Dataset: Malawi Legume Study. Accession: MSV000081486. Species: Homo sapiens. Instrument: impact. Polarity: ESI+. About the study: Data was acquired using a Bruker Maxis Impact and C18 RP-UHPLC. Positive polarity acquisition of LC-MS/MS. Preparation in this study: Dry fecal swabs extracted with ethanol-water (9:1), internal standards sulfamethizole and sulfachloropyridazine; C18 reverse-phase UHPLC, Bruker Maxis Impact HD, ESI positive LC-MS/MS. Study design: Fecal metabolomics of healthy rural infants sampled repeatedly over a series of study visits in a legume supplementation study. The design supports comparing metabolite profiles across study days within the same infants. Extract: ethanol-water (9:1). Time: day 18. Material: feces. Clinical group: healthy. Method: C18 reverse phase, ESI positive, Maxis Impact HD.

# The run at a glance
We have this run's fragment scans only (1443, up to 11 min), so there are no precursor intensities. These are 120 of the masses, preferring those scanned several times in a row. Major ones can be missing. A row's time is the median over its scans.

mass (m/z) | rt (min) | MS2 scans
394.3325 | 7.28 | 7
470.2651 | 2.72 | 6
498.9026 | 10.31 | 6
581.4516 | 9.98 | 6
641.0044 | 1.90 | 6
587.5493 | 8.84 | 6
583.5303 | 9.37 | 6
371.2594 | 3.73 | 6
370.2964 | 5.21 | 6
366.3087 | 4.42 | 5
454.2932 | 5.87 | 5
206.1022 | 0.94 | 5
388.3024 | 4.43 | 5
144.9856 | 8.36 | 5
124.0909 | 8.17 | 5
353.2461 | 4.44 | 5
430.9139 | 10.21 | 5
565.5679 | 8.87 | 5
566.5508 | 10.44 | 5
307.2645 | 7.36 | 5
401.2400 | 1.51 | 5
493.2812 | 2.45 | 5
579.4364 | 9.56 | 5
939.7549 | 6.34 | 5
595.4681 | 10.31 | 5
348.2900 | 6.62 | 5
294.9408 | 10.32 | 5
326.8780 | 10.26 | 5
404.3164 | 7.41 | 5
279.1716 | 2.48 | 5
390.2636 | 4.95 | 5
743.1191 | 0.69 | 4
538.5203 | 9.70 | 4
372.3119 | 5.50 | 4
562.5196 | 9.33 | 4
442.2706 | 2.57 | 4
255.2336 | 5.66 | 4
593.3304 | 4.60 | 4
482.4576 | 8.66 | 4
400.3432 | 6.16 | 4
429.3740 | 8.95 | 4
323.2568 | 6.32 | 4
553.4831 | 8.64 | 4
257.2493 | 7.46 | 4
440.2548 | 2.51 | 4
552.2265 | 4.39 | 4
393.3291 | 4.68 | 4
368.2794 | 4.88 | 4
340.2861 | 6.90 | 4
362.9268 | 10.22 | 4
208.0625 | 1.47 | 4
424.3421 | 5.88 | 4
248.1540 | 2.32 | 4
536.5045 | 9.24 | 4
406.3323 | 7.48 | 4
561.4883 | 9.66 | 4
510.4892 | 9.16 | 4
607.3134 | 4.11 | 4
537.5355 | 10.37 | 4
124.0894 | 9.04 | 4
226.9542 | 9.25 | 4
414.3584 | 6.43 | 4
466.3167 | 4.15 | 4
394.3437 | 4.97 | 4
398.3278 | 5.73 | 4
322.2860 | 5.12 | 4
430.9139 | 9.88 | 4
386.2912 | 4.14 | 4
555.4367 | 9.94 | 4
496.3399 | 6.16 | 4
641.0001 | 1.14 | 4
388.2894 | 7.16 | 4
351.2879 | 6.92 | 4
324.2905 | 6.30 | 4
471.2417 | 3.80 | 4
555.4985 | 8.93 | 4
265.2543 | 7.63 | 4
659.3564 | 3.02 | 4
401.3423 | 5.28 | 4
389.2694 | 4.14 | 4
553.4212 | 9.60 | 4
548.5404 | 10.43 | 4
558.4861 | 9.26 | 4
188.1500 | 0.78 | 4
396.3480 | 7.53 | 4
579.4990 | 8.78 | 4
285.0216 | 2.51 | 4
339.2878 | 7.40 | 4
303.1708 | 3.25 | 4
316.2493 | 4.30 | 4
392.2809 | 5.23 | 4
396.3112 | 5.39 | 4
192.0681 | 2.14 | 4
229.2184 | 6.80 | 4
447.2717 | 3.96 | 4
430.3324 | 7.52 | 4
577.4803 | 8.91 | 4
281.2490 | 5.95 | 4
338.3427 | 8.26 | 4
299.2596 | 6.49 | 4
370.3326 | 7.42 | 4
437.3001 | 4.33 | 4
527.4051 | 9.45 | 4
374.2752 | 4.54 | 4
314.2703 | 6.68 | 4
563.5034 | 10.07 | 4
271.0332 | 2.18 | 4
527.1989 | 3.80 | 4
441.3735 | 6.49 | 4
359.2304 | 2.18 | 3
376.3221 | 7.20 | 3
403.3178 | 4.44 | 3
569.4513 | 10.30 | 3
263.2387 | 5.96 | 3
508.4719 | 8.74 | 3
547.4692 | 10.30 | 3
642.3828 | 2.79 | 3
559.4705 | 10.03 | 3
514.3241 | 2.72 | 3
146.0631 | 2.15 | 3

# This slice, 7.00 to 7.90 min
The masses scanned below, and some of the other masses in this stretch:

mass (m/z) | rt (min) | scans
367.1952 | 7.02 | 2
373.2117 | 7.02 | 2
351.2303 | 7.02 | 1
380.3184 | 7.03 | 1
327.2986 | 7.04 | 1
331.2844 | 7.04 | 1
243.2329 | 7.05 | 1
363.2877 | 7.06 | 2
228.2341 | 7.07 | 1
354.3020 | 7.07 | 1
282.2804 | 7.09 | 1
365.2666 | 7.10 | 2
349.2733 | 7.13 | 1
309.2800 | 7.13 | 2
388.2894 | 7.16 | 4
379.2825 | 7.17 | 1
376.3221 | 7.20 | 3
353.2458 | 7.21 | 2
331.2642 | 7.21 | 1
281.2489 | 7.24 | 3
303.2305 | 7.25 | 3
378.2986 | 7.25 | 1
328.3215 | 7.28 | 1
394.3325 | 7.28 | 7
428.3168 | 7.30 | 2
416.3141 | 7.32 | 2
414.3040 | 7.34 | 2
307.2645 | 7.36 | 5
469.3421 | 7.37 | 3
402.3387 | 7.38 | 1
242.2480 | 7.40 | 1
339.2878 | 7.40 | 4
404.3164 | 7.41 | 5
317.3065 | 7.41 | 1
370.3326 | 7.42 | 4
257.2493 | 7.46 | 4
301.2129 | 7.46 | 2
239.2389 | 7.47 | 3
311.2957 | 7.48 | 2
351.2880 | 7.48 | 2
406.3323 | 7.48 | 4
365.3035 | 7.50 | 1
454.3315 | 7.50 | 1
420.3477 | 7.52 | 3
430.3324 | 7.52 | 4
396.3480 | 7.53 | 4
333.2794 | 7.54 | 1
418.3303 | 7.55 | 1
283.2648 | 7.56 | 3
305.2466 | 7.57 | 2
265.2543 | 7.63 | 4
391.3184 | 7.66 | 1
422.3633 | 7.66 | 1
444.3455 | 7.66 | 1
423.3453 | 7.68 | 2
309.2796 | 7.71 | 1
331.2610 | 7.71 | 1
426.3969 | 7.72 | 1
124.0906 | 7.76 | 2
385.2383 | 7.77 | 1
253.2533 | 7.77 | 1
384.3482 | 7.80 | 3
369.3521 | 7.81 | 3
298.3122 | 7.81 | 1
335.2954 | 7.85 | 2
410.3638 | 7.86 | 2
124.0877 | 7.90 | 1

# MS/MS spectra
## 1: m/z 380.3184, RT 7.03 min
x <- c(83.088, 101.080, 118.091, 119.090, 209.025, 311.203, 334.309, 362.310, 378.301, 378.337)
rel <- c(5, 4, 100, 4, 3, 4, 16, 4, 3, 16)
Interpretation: Likely formula C23H41NO3 ([M+H]+, ion C23H42NO3+). Much of the strong signal is not assigned to this ion.

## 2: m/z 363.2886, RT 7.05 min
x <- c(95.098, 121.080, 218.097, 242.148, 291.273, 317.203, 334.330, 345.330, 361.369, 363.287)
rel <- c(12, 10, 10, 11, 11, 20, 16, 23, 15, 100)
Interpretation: The ion is C23H39O3+. Another ion of the same compound would help confirm this.

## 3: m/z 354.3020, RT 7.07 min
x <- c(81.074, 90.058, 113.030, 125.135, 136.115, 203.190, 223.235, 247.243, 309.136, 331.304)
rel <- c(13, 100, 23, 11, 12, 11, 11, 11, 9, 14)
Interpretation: Ion formula probably C21H40NO3+. Much of the strong signal is not assigned to this ion.

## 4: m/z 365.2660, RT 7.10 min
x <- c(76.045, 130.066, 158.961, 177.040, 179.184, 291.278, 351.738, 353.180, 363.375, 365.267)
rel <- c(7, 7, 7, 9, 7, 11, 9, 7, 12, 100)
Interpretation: Ion formula probably C22H37O4+. A better scan would help confirm this.

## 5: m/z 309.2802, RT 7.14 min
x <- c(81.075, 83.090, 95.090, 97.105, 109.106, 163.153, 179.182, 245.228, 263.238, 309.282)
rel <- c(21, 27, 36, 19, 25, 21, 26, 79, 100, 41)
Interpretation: The ion is C20H37O2+. A better scan would help confirm this. Much of the strong signal is not assigned to this ion.

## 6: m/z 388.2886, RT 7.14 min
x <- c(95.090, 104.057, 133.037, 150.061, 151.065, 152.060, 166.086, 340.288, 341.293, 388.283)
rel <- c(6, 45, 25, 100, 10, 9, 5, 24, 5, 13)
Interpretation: The ion is C21H42NO3S+. Much of the strong signal is not assigned to this ion.

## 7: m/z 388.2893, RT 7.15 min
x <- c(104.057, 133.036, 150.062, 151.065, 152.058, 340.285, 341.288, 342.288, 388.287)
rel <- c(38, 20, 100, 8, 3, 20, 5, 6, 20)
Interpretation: The ion is C21H42NO3S+. A better scan would help confirm this. Much of the strong signal is not assigned to this ion.

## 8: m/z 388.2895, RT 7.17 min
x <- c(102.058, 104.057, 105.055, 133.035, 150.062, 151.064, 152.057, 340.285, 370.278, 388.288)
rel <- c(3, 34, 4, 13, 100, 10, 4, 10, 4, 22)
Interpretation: The ion is C21H42NO3S+. A better scan would help confirm this. Much of the strong signal is not assigned to this ion.

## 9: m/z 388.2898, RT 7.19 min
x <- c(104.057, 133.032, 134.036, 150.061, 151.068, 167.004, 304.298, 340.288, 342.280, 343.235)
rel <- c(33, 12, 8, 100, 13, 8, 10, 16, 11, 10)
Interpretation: The ion is C21H42NO3S+. Much of the strong signal is not assigned to this ion.

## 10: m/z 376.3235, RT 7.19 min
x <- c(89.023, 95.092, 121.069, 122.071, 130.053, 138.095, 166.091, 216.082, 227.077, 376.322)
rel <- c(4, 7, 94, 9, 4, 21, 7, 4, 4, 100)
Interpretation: Ion formula probably C24H42NO2+.

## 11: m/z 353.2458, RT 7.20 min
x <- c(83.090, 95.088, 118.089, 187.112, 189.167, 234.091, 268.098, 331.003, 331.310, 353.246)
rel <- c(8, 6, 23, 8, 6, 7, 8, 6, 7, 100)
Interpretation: The ion is C22H34NaO2+. Another ion of the same compound would help confirm this.

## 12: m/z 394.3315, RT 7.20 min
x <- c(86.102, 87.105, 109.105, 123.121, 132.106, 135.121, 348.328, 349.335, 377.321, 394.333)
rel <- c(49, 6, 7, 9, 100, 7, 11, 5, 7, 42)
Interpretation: Likely formula C24H43NO3 ([M+H]+, ion C24H44NO3+). Much of the strong signal is not assigned to this ion.

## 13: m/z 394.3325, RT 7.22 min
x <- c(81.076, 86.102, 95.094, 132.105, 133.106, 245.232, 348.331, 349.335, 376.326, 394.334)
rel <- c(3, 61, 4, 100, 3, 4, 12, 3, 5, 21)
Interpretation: The ion is C24H44NO3+. A better scan would help confirm this. Much of the strong signal is not assigned to this ion.

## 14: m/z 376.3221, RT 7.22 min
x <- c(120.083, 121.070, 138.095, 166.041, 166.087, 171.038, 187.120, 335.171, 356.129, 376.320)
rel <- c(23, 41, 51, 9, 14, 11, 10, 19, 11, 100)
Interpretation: Likely formula C24H41NO2 ([M+H]+, ion C24H42NO2+).

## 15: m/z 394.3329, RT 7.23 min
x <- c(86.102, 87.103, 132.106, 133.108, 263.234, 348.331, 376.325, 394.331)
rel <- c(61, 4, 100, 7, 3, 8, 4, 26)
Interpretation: The ion is C24H44NO3+. A better scan would help confirm this. Much of the strong signal is not assigned to this ion.

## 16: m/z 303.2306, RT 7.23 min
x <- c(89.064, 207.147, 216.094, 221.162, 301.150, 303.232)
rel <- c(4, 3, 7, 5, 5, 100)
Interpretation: Ion formula probably C20H31O2+. A better scan would help confirm this.

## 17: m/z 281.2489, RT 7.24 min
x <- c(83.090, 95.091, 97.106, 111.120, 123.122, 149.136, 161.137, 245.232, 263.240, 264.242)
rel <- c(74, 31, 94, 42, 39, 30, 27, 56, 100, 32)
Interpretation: The ion is C18H33O2+. A better scan would help confirm this. Much of the strong signal is not assigned to this ion.

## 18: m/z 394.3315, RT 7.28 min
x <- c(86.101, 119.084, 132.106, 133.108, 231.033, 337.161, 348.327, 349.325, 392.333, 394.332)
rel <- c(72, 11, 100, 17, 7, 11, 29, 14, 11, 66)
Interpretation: The ion is C24H44NO3+. Much of the strong signal is not assigned to this ion.

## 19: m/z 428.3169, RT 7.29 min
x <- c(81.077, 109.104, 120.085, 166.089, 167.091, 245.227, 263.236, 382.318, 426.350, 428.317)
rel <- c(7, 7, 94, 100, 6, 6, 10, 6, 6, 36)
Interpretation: Ion formula probably C25H43NNaO3+. Another ion of the same compound would help confirm this. Much of the strong signal is not assigned to this ion.

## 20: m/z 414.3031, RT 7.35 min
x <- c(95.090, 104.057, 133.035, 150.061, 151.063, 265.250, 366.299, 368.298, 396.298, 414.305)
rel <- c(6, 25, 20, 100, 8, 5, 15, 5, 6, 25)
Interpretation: The ion is C23H44NO3S+. A better scan would help confirm this. Much of the strong signal is not assigned to this ion.

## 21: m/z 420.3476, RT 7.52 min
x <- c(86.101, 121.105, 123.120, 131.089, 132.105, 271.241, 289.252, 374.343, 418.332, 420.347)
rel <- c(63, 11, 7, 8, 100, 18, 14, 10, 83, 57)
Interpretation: The ion is C26H46NO3+.

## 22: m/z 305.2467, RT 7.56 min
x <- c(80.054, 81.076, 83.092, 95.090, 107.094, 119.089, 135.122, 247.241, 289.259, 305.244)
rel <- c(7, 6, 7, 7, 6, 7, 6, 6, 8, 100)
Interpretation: The ion is C18H34NaO2+. Another ion of the same compound would help confirm this.

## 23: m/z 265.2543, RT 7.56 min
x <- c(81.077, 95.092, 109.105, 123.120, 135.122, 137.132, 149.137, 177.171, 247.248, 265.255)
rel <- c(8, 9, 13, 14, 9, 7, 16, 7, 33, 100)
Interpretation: Ion formula probably C18H33O+.

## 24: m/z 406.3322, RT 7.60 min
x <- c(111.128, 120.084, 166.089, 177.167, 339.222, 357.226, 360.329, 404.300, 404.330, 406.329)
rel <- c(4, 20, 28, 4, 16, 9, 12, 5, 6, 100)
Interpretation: Ion formula probably C25H44NO3+.

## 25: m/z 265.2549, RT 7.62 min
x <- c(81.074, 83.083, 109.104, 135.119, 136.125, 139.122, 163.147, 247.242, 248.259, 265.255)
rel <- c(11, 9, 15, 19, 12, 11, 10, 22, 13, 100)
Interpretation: Ion formula probably C18H33O+.

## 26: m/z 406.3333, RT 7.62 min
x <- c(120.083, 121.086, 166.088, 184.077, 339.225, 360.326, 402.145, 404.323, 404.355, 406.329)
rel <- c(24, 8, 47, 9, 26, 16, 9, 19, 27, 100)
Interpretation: Ion formula probably C25H44NO3+.

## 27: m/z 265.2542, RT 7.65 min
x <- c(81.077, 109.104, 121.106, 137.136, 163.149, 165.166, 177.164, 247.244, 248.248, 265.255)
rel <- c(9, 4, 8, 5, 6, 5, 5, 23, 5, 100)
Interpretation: Ion formula probably C18H33O+.

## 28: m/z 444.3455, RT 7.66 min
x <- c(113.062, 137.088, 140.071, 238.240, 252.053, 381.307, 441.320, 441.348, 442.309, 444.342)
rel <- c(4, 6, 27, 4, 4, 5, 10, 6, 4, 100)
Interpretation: Ion formula probably C26H47NNaO3+. Another ion of the same compound would help confirm this.

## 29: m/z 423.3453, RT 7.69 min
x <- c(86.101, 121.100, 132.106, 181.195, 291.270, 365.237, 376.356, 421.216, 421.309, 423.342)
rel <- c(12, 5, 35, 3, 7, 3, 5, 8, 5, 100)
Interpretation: Ion formula probably C24H48NaO4+. Another ion of the same compound would help confirm this.

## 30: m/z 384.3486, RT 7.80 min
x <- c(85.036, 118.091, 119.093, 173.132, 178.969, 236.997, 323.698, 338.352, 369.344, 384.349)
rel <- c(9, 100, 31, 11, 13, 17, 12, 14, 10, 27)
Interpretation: Ion formula probably C23H46NO3+. Much of the strong signal is not assigned to this ion.

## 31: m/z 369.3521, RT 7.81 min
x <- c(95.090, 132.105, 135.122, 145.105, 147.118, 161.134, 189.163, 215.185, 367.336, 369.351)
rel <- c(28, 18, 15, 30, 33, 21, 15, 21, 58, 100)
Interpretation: The ion is C27H45+.

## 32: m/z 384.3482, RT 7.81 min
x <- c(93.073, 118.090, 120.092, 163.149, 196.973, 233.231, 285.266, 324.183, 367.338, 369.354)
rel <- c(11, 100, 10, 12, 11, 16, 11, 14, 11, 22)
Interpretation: The ion is C23H46NO3+. A better scan would help confirm this. Much of the strong signal is not assigned to this ion.

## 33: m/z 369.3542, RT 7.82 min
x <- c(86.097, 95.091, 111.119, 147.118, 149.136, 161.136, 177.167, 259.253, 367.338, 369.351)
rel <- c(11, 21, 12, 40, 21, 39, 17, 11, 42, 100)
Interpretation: Fragments with one fitting formula: 86.097 C5H12N+. Commonly read as 86.097 (leucine or isoleucine immonium), though other structures fit. No formula scored well. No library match.

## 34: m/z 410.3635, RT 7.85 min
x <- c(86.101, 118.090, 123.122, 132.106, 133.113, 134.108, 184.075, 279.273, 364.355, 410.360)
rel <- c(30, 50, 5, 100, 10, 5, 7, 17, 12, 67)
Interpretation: Likely formula C25H47NO3 ([M+H]+, ion C25H48NO3+). Much of the strong signal is not assigned to this ion.

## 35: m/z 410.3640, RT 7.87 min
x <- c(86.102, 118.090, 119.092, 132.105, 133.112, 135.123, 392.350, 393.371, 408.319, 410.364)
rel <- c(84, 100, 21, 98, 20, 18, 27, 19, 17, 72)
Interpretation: Ion formula probably C25H48NO3+. A better scan would help confirm this. Much of the strong signal is not assigned to this ion.

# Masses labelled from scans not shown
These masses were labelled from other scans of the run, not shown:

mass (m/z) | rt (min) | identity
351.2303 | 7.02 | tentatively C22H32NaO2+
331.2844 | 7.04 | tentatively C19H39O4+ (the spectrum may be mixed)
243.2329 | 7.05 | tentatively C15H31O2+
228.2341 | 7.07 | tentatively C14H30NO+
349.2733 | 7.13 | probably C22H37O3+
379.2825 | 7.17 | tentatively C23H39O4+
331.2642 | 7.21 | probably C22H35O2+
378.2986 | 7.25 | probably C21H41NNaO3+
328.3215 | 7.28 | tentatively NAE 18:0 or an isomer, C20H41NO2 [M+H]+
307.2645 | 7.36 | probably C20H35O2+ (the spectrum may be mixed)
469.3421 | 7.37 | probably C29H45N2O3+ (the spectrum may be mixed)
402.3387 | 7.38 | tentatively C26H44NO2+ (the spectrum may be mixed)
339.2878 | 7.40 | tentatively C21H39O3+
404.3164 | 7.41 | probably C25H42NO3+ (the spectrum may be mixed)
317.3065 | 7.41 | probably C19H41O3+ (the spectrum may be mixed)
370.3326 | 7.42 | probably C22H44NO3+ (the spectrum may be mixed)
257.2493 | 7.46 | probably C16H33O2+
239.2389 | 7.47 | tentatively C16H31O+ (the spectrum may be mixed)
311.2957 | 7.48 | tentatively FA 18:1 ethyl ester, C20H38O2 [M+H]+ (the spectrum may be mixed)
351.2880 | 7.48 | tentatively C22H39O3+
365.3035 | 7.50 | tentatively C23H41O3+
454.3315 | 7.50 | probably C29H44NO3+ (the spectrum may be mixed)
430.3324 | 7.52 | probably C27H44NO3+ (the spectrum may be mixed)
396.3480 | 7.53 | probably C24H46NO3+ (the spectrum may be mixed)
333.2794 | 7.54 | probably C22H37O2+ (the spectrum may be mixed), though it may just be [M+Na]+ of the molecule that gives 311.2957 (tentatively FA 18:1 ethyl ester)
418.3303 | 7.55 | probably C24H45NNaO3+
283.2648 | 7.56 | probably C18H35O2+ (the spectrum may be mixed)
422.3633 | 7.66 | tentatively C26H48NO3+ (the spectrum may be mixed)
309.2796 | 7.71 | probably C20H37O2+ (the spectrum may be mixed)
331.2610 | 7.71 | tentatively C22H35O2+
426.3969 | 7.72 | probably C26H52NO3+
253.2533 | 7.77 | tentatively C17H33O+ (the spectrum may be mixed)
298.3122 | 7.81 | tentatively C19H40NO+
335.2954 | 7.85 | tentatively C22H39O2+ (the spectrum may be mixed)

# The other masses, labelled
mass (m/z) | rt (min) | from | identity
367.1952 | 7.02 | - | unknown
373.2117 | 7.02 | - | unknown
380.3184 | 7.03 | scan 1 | probably C23H41NO3 [M+H]+ (the spectrum may be mixed)
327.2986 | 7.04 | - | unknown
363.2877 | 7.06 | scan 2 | probably C23H39O3+
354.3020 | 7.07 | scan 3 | tentatively C21H40NO3+ (the spectrum may be mixed)
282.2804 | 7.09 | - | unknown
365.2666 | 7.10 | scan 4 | tentatively C22H37O4+
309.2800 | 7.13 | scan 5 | probably C20H37O2+ (the spectrum may be mixed)
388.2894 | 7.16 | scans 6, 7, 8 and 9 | probably C21H42NO3S+ (the spectrum may be mixed)
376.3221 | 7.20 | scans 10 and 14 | probably C24H41NO2 [M+H]+
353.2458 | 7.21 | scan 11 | probably C22H34NaO2+
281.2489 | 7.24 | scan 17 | probably C18H33O2+ (the spectrum may be mixed)
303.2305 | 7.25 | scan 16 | tentatively C20H31O2+
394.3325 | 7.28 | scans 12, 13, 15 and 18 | probably C24H43NO3 [M+H]+ (the spectrum may be mixed)
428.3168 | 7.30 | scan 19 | tentatively C25H43NNaO3+ (the spectrum may be mixed)
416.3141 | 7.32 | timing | probably [M+Na]+ of the molecule that gives 394.3325 (C24H43NO3)
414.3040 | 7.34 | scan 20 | probably C23H44NO3S+ (the spectrum may be mixed)
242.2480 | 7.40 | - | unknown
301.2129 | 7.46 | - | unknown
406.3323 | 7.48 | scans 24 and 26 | tentatively C25H44NO3+
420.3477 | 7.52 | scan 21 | probably C26H46NO3+
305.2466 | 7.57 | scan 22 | probably C18H34NaO2+
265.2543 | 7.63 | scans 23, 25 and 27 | tentatively C18H33O+
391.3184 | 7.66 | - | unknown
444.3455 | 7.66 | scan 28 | tentatively C26H47NNaO3+
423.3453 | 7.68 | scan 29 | tentatively C24H48NaO4+
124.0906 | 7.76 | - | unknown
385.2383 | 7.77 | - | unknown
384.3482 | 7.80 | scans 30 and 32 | tentatively C23H46NO3+ (the spectrum may be mixed)
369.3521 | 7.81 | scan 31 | probably C27H45+
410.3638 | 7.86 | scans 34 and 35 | probably C25H47NO3 [M+H]+ (the spectrum may be mixed)
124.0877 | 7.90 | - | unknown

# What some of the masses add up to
- At 7.28 min, 2 masses probably come from one molecule, C24H43NO3: 394.3325 [M+H]+ and 416.3141 [M+Na]+.